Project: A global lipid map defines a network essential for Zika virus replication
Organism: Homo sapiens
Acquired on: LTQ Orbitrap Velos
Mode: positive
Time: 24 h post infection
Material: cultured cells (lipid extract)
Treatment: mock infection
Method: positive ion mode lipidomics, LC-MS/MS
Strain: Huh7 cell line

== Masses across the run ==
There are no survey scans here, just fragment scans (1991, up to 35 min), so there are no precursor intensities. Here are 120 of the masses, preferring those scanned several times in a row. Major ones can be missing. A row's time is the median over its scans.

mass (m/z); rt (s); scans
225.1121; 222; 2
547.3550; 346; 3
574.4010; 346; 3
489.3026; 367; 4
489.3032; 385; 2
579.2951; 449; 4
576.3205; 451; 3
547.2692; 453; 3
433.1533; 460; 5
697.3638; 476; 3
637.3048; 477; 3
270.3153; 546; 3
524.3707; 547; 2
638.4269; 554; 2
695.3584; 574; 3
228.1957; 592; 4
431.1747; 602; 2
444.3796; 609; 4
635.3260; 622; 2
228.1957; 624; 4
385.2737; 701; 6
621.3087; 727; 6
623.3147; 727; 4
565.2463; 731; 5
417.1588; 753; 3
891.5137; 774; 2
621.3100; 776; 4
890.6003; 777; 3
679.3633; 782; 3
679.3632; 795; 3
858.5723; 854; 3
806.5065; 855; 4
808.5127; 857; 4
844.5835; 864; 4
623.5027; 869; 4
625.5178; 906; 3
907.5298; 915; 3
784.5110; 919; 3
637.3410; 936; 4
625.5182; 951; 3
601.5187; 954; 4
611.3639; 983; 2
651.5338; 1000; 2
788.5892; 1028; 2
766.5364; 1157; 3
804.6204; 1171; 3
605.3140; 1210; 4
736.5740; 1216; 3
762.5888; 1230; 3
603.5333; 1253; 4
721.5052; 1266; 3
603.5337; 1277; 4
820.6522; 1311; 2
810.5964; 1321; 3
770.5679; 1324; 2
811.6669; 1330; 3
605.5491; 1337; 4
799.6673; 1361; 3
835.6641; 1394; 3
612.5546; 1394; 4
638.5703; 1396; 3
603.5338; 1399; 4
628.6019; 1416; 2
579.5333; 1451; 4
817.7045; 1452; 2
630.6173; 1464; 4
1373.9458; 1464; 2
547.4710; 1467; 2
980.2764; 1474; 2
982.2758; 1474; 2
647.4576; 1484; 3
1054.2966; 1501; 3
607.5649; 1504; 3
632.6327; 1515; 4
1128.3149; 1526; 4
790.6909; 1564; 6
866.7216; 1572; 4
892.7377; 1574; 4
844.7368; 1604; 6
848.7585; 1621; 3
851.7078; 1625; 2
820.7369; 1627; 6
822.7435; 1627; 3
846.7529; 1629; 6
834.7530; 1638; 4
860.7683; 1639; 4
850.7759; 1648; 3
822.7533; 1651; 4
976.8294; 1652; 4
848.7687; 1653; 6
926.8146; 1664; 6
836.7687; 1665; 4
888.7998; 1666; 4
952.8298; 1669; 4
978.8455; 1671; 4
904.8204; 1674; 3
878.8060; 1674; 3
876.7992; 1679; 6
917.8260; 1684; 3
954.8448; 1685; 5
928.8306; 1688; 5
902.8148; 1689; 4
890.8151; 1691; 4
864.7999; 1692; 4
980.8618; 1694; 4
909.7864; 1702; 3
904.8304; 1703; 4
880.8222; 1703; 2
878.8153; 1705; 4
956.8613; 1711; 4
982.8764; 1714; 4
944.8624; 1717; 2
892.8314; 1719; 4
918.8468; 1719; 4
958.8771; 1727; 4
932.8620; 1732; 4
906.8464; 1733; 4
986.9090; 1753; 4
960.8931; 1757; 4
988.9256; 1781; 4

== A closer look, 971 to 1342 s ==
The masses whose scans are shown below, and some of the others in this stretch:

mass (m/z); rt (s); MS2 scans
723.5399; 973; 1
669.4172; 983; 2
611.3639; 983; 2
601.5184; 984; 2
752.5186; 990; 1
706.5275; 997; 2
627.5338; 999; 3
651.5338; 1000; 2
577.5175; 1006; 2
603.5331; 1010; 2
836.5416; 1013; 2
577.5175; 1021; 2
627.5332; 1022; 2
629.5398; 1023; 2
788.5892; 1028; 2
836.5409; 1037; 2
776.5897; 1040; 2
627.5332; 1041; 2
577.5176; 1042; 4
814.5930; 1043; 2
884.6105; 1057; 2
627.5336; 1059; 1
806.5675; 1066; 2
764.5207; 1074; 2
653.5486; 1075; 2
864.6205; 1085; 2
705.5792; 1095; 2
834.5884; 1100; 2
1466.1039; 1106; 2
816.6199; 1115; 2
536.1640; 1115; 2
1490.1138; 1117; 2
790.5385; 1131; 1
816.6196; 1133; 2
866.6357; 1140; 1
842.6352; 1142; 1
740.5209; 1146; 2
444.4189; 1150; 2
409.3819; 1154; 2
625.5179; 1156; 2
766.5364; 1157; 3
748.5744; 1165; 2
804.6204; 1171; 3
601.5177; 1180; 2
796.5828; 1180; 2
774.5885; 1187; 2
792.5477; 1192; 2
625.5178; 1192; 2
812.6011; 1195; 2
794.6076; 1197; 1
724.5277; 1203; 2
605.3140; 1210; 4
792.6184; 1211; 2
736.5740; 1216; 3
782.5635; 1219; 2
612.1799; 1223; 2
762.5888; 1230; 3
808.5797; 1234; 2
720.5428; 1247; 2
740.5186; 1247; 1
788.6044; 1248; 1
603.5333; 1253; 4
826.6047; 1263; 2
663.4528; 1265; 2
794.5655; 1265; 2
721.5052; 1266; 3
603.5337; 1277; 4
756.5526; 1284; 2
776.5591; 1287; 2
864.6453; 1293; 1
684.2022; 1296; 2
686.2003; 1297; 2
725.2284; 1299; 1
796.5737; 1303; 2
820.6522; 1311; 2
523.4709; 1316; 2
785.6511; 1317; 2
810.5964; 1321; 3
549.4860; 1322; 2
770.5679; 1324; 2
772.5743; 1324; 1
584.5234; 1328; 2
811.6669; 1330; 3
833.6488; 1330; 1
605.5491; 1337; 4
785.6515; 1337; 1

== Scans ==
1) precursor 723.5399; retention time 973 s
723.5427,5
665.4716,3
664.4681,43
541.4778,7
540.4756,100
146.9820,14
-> Lipid SM 34:2;O2 (C39H77N2O6P, [M+Na]+); chains and positions are not fixed.
Annotated peaks: 146.9820: C2H5NaO4P+; 664.4681: C36H68NNaO6P+ loss of C3H9N; 723.5427: precursor

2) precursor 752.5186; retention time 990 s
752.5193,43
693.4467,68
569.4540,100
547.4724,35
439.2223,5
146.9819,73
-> C40H76NNaO8P+; most likely C40H76NO8P as [M+Na]+. No structure assigned.
Annotated peaks: 146.9819: C2H5NaO4P+; 439.2223: C21H37NaO6P+; 547.4724: C35H63O4+; 693.4467: C37H67NaO8P+ loss of C3H9N; 752.5193: precursor

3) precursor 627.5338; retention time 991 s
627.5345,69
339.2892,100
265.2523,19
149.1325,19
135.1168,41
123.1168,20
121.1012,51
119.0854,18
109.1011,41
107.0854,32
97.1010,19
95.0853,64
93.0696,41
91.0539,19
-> C41H71O4+; most likely C41H72O5 as [M+H-H2O]+. No structure assigned.
Annotated peaks: 91.0539: C7H7+; 93.0696: C7H9+; 95.0853: C7H11+; 97.1010: C7H13+; 107.0854: C8H11+; 109.1011: C8H13+; 119.0854: C9H11+; 121.1012: C9H13+; 123.1168: C9H15+; 135.1168: C10H15+; 149.1325: C11H17+; 265.2523: C18H33O+; 339.2892: C21H39O3+; 627.5345: precursor

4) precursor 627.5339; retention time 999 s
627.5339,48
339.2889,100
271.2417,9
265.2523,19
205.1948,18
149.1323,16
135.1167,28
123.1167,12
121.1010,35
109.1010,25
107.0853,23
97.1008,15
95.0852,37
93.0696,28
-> C41H71O4+; most likely C41H72O5 as [M+H-H2O]+. No structure assigned.
Annotated peaks: 93.0696: C7H9+; 95.0852: C7H11+; 97.1008: C7H13+; 107.0853: C8H11+; 109.1010: C8H13+; 121.1010: C9H13+; 123.1167: C9H15+; 135.1167: C10H15+; 149.1323: C11H17+; 205.1948: C15H25+; 265.2523: C18H33O+; 271.2417: C20H31+; 339.2889: C21H39O3+; 627.5339: precursor

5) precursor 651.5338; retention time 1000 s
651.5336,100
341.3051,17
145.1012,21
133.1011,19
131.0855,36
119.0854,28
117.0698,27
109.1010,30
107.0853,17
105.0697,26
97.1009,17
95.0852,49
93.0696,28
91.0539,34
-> C43H71O4+; most likely C43H72O5 as [M+H-H2O]+. No structure assigned. Class: Glycerolipids.
Annotated peaks: 91.0539: C7H7+; 93.0696: C7H9+; 95.0852: C7H11+; 97.1009: C7H13+; 105.0697: C8H9+; 107.0853: C8H11+; 109.1010: C8H13+; 117.0698: C9H9+; 119.0854: C9H11+; 131.0855: C10H11+; 133.1011: C10H13+; 145.1012: C11H13+; 341.3051: C21H41O3+; 651.5336: precursor

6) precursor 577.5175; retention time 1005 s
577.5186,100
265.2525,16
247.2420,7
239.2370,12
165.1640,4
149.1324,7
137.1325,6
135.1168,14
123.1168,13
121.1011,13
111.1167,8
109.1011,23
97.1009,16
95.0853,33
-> The ion is C37H69O4+. Class: Glycerolipids.
Annotated peaks: 95.0853: C7H11+; 97.1009: C7H13+; 109.1011: C8H13+; 111.1167: C8H15+; 121.1011: C9H13+; 123.1168: C9H15+; 135.1168: C10H15+; 137.1325: C10H17+; 149.1324: C11H17+; 165.1640: C12H21+; 239.2370: C16H31O+; 247.2420: C18H31+; 265.2525: C18H33O+; 577.5186: precursor

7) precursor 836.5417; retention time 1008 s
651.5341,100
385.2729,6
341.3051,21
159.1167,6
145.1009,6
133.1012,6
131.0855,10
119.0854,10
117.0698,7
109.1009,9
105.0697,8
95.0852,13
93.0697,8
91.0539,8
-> phosphatidylserine; PS 40:6; C46H78NO10P; [M+H]+.
Annotated peaks: 91.0539: C7H7+; 93.0697: C7H9+; 95.0852: C7H11+; 105.0697: C8H9+; 109.1009: C8H13+; 117.0698: C9H9+; 119.0854: C9H11+; 131.0855: C10H11+; 133.1012: C10H13+; 145.1009: C11H13+; 159.1167: C12H15+; 341.3051: C21H41O3+; 385.2729: C25H37O3+

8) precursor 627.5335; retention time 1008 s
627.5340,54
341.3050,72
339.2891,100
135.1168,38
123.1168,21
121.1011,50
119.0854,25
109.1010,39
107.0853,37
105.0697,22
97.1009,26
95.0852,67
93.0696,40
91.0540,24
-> C41H71O4+; most likely C41H72O5 as [M+H-H2O]+. No structure assigned.
Annotated peaks: 91.0540: C7H7+; 93.0696: C7H9+; 95.0852: C7H11+; 97.1009: C7H13+; 105.0697: C8H9+; 107.0853: C8H11+; 109.1010: C8H13+; 119.0854: C9H11+; 121.1011: C9H13+; 123.1168: C9H15+; 135.1168: C10H15+; 339.2891: C21H39O3+; 341.3050: C21H41O3+; 627.5340: precursor

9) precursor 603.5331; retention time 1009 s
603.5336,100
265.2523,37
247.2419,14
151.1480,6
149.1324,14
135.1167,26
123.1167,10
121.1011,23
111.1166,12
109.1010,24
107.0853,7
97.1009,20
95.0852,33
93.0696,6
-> C39H71O4+; most likely C39H72O5 as [M+H-H2O]+. No structure assigned.
Annotated peaks: 93.0696: C7H9+; 95.0852: C7H11+; 97.1009: C7H13+; 107.0853: C8H11+; 109.1010: C8H13+; 111.1166: C8H15+; 121.1011: C9H13+; 123.1167: C9H15+; 135.1167: C10H15+; 149.1324: C11H17+; 151.1480: C11H19+; 247.2419: C18H31+; 265.2523: C18H33O+; 603.5336: precursor

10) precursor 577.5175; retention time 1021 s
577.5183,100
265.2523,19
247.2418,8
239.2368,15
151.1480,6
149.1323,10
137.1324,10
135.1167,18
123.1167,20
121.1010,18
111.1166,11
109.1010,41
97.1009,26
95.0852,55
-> The ion is C37H69O4+.
Annotated peaks: 95.0852: C7H11+; 97.1009: C7H13+; 109.1010: C8H13+; 111.1166: C8H15+; 121.1010: C9H13+; 123.1167: C9H15+; 135.1167: C10H15+; 137.1324: C10H17+; 149.1323: C11H17+; 151.1480: C11H19+; 239.2368: C16H31O+; 247.2418: C18H31+; 265.2523: C18H33O+; 577.5183: precursor

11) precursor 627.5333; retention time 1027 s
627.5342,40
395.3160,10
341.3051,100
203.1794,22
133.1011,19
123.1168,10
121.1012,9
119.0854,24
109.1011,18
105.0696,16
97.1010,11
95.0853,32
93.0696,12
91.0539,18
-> The ion is C41H71O4+. Class: Glycerolipids.
Annotated peaks: 91.0539: C7H7+; 93.0696: C7H9+; 95.0853: C7H11+; 97.1010: C7H13+; 105.0696: C8H9+; 109.1011: C8H13+; 119.0854: C9H11+; 121.1012: C9H13+; 123.1168: C9H15+; 133.1011: C10H13+; 203.1794: C15H23+; 341.3051: C21H41O3+; 395.3160: C24H43O4+; 627.5342: precursor

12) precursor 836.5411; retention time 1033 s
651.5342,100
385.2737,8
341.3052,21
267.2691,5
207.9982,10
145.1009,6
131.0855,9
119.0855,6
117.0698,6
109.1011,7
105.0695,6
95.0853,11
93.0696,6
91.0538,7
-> Lipid: PS 40:6 (C46H78NO10P, [M+H]+).
Annotated peaks: 91.0538: C7H7+; 93.0696: C7H9+; 95.0853: C7H11+; 105.0695: C8H9+; 109.1011: C8H13+; 117.0698: C9H9+; 119.0855: C9H11+; 131.0855: C10H11+; 145.1009: C11H13+; 341.3052: C21H41O3+; 385.2737: C25H37O3+

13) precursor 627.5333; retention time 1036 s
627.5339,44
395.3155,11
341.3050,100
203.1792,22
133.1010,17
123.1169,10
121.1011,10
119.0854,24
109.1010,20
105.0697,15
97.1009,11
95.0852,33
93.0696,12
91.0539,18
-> The ion is C41H71O4+.
Annotated peaks: 91.0539: C7H7+; 93.0696: C7H9+; 95.0852: C7H11+; 97.1009: C7H13+; 105.0697: C8H9+; 109.1010: C8H13+; 119.0854: C9H11+; 121.1011: C9H13+; 123.1169: C9H15+; 133.1010: C10H13+; 203.1792: C15H23+; 341.3050: C21H41O3+; 395.3155: C24H43O4+; 627.5339: precursor

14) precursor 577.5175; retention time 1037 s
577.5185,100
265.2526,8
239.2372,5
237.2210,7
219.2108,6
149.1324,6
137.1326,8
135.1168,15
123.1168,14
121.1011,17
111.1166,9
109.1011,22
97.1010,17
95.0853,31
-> The ion is C37H69O4+. Class: Glycerolipids.
Annotated peaks: 95.0853: C7H11+; 97.1010: C7H13+; 109.1011: C8H13+; 111.1166: C8H15+; 121.1011: C9H13+; 123.1168: C9H15+; 135.1168: C10H15+; 137.1326: C10H17+; 149.1324: C11H17+; 219.2108: C16H27+; 237.2210: C16H29O+; 239.2372: C16H31O+; 265.2526: C18H33O+; 577.5185: precursor

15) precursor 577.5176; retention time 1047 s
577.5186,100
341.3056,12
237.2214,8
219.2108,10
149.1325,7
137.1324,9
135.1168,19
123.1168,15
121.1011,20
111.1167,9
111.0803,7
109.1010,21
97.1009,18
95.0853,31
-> The ion is C37H69O4+. Class: Glycerolipids.
Annotated peaks: 95.0853: C7H11+; 97.1009: C7H13+; 109.1010: C8H13+; 111.0803: C7H11O+; 111.1167: C8H15+; 121.1011: C9H13+; 123.1168: C9H15+; 135.1168: C10H15+; 137.1324: C10H17+; 149.1325: C11H17+; 219.2108: C16H27+; 237.2214: C16H29O+; 341.3056: C21H41O3+; 577.5186: precursor

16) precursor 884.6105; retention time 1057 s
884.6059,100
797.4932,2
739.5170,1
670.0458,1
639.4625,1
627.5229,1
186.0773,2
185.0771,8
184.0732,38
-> Level 3: PC 44:9 | C52H86NO8P | [M+H]+. Only the total of carbons and double bonds is known.
Annotated peaks: 184.0732: C5H15NO4P+; 884.6059: precursor

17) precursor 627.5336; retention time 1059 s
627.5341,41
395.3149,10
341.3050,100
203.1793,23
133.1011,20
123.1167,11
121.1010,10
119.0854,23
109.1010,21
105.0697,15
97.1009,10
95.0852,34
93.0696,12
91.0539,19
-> The ion is C41H71O4+. Class: Glycerolipids.
Annotated peaks: 91.0539: C7H7+; 93.0696: C7H9+; 95.0852: C7H11+; 97.1009: C7H13+; 105.0697: C8H9+; 109.1010: C8H13+; 119.0854: C9H11+; 121.1010: C9H13+; 123.1167: C9H15+; 133.1011: C10H13+; 203.1793: C15H23+; 341.3050: C21H41O3+; 395.3149: C24H43O4+; 627.5341: precursor

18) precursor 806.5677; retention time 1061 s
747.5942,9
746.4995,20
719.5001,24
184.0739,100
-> PC 38:6, C46H80NO8P, [M+H]+; phosphatidylcholine by its class-specific fragments. Only the total of carbons and double bonds is known.
Annotated peaks: 184.0739: C5H15NO4P+; 719.5001: C42H72O7P+ loss of C4H9NO

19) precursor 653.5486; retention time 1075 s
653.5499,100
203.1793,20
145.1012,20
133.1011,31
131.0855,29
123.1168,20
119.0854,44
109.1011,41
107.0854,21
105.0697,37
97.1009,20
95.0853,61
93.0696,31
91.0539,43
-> The ion is C43H73O4+.
Annotated peaks: 91.0539: C7H7+; 93.0696: C7H9+; 95.0853: C7H11+; 97.1009: C7H13+; 105.0697: C8H9+; 107.0854: C8H11+; 109.1011: C8H13+; 119.0854: C9H11+; 123.1168: C9H15+; 131.0855: C10H11+; 133.1011: C10H13+; 145.1012: C11H13+; 203.1793: C15H23+; 653.5499: precursor

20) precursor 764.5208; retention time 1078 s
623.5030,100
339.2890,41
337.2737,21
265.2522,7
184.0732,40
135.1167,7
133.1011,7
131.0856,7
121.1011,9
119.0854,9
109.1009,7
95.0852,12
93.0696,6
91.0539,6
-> The ion is C43H75NO8P+.
Annotated peaks: 91.0539: C7H7+; 93.0696: C7H9+; 95.0852: C7H11+; 109.1009: C8H13+; 119.0854: C9H11+; 121.1011: C9H13+; 131.0856: C10H11+; 133.1011: C10H13+; 135.1167: C10H15+; 184.0732: C5H15NO4P+; 265.2522: C18H33O+; 337.2737: C21H37O3+; 339.2890: C21H39O3+; 623.5030: C41H67O4+ loss of C2H8NO4P

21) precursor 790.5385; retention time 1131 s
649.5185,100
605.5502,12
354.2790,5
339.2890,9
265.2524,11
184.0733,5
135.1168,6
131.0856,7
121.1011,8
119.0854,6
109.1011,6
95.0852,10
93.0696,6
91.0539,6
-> The ion is C45H77NO8P+.
Annotated peaks: 91.0539: C7H7+; 93.0696: C7H9+; 95.0852: C7H11+; 109.1011: C8H13+; 119.0854: C9H11+; 121.1011: C9H13+; 131.0856: C10H11+; 135.1168: C10H15+; 184.0733: C5H15NO4P+; 265.2524: C18H33O+; 339.2890: C21H39O3+; 354.2790: C24H36NO+; 605.5502: C39H73O4+ loss of C6H4NO4P; 649.5185: C43H69O4+ loss of C2H8NO4P

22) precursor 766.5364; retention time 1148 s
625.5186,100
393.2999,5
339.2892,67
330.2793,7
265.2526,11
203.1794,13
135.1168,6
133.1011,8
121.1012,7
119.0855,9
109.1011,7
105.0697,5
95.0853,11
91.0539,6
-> Fragments are those of a phosphatidylethanolamine. Mass fits PE 38:5, C43H76NO8P, as [M+H]+. Sum composition; the individual chains are not resolved.
Annotated peaks: 91.0539: C7H7+; 95.0853: C7H11+; 105.0697: C8H9+; 109.1011: C8H13+; 119.0855: C9H11+; 121.1012: C9H13+; 133.1011: C10H13+; 135.1168: C10H15+; 203.1794: C15H23+; 265.2526: C18H33O+; 330.2793: C22H36NO+; 339.2892: C21H39O3+; 393.2999: C24H41O4+; 625.5186: C41H69O4+ loss of C2H8NO4P

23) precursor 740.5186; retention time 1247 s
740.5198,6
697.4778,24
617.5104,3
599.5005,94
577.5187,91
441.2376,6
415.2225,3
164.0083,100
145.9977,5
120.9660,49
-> C39H76NNaO8P+; most likely C39H76NO8P as [M+Na]+. No structure assigned. Class: Glycerophospholipids.
Annotated peaks: 145.9977: C2H6NNaO3P+; 164.0083: C2H8NNaO4P+; 441.2376: C21H39NaO6P+; 577.5187: C37H69O4+ loss of C2H7NNaO4P; 599.5005: C37H68NaO4+ loss of C2H8NO4P; 697.4778: C37H71NaO8P+ loss of C2H5N; 740.5198: precursor

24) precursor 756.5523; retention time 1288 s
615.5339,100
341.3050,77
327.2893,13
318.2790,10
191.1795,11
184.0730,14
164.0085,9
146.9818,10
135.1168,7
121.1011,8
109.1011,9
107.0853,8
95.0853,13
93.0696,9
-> The ion is C42H79NO8P+. Class: Glycerophospholipids.
Annotated peaks: 93.0696: C7H9+; 95.0853: C7H11+; 107.0853: C8H11+; 109.1011: C8H13+; 121.1011: C9H13+; 135.1168: C10H15+; 184.0730: C5H15NO4P+; 191.1795: C14H23+; 318.2790: C21H36NO+; 327.2893: C20H39O3+; 341.3050: C21H41O3+; 615.5339: C40H71O4+ loss of C2H8NO4P

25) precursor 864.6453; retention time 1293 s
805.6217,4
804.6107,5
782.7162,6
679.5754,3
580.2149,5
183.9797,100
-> Best ion formula, uncertain: C50H91NO8P+.

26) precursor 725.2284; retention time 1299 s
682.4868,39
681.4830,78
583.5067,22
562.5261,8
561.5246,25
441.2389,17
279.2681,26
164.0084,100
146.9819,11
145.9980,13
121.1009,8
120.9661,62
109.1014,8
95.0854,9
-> Low-mass fragments fit 121.1009 C9H13+, 109.1014 C8H13+, 95.0854 C7H11+.

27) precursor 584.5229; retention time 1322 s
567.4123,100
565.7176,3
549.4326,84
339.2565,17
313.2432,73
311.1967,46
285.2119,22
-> Best ion formula, uncertain: C35H70NO5+. Much of the strong signal is not assigned to this ion.

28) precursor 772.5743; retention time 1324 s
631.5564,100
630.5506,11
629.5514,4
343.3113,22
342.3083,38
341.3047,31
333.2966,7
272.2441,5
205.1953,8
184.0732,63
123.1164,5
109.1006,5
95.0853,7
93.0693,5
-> Best ion formula, uncertain: C43H81NO8P+. Class: Glycerophospholipids. The selected precursor is its M+2 isotope peak.

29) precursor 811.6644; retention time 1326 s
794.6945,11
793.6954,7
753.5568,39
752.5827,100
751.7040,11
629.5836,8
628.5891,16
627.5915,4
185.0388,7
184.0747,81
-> Best ion formula, uncertain: C45H93N2NaO6P+.

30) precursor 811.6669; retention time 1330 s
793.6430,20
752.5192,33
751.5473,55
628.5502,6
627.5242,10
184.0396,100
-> Best ion formula, uncertain: C47H92N2O6P+. A better scan would help confirm this. Much of the strong signal is not assigned to this ion.

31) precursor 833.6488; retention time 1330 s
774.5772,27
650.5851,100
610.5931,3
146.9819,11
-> Probably SM 42:3;O2, C47H91N2O6P, as [M+Na]+.
Annotated peaks: 146.9819: C2H5NaO4P+; 774.5772: C44H82NNaO6P+ loss of C3H9N

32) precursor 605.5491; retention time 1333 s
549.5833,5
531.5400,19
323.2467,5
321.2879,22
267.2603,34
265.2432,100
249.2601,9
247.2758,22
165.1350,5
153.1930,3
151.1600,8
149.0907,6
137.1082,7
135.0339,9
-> The ion is C39H73O4+. A better scan would help confirm this.

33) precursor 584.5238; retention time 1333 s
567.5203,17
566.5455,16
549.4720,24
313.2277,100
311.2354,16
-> Best ion formula, uncertain: C35H70NO5+.

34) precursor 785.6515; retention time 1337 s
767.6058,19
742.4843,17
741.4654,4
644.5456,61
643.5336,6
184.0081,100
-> A weak lead: SM 40:2;O2, C45H89N2O6P, [M+H]+. A better scan would help confirm this.

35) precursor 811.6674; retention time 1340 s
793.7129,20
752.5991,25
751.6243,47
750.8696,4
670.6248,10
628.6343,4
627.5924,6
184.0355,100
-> Elutes with scan 31, and together they fit one molecule, C47H91N2O6P, as [M+Na]+ there and [M+H]+ here. That would make the ion C47H92N2O6P+.

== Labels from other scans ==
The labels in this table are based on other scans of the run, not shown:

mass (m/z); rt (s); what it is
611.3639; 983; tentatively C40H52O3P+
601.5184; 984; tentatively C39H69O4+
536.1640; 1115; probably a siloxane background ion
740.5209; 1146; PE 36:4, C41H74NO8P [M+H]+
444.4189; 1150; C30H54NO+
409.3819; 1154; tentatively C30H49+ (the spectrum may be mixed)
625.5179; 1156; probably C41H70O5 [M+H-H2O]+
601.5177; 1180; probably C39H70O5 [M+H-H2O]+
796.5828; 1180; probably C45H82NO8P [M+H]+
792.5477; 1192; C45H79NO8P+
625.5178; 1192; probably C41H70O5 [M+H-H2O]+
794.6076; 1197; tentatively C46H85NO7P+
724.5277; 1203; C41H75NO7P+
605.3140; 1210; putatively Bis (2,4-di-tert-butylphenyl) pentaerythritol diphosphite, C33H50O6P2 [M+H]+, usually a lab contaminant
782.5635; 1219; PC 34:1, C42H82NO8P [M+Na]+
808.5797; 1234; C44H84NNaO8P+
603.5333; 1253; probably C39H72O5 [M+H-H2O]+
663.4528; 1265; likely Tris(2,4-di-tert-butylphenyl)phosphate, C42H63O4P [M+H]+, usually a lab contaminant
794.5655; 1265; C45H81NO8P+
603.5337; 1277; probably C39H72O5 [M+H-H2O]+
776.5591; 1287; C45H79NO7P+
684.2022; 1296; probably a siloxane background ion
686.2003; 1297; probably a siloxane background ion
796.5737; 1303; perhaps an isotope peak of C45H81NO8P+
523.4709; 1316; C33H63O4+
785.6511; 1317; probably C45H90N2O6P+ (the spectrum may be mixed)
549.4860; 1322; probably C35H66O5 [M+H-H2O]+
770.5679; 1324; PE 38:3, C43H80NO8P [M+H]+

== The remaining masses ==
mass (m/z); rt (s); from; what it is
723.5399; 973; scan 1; SM 34:2;O2, C39H77N2O6P [M+Na]+
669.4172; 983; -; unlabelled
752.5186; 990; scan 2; probably C40H76NO8P [M+Na]+
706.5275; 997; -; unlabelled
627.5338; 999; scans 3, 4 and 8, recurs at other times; probably C41H72O5 [M+H-H2O]+ (perhaps background, or a peak's tail)
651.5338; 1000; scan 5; probably C43H72O5 [M+H-H2O]+
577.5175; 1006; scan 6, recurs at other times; C37H69O4+ (perhaps background, or a peak's tail)
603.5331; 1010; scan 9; probably C39H72O5 [M+H-H2O]+
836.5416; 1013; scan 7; PS 40:6, C46H78NO10P [M+H]+
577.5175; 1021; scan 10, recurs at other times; C37H69O4+ (perhaps background, or a peak's tail)
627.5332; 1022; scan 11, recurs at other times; C41H71O4+ (perhaps background, or a peak's tail)
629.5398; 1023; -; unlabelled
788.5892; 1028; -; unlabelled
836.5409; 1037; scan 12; PS 40:6, C46H78NO10P [M+H]+
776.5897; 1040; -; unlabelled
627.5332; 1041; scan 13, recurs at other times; C41H71O4+ (perhaps background, or a peak's tail)
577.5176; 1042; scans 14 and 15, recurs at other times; C37H69O4+ (perhaps background, or a peak's tail)
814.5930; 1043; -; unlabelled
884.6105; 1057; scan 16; PC 44:9, C52H86NO8P [M+H]+
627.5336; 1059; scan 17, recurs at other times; C41H71O4+ (perhaps background, or a peak's tail)
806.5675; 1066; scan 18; PC 38:6, C46H80NO8P [M+H]+
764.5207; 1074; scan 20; C43H75NO8P+
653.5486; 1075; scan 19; C43H73O4+
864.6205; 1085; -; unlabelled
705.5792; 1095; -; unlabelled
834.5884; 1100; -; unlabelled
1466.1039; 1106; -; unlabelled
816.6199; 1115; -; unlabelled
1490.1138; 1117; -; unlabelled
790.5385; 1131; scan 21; C45H77NO8P+
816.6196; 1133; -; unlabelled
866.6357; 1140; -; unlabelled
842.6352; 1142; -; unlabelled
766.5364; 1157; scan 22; PE 38:5, C43H76NO8P [M+H]+
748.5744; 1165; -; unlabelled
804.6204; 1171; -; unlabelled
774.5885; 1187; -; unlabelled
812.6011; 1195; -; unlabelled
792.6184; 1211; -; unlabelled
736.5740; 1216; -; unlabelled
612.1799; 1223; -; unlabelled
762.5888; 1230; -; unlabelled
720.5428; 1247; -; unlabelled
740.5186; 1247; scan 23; probably C39H76NO8P [M+Na]+
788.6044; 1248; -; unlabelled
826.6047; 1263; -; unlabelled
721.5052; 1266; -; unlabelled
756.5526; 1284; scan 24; C42H79NO8P+
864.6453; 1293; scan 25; tentatively C50H91NO8P+
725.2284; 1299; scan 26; unlabelled
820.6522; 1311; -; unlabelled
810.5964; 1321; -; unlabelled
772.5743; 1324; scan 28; perhaps an isotope peak of C43H81NO8P+
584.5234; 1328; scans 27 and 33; tentatively C35H70NO5+ (the spectrum may be mixed)
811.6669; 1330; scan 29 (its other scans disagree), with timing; tentatively C45H93N2NaO6P+, though it may just be [M+H]+ of the molecule that gives 833.6488 (likely SM 42:3;O2)
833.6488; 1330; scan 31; likely SM 42:3;O2, C47H91N2O6P [M+Na]+
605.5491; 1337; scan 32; probably C39H73O4+
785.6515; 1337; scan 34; tentatively SM 40:2;O2, C45H89N2O6P [M+H]+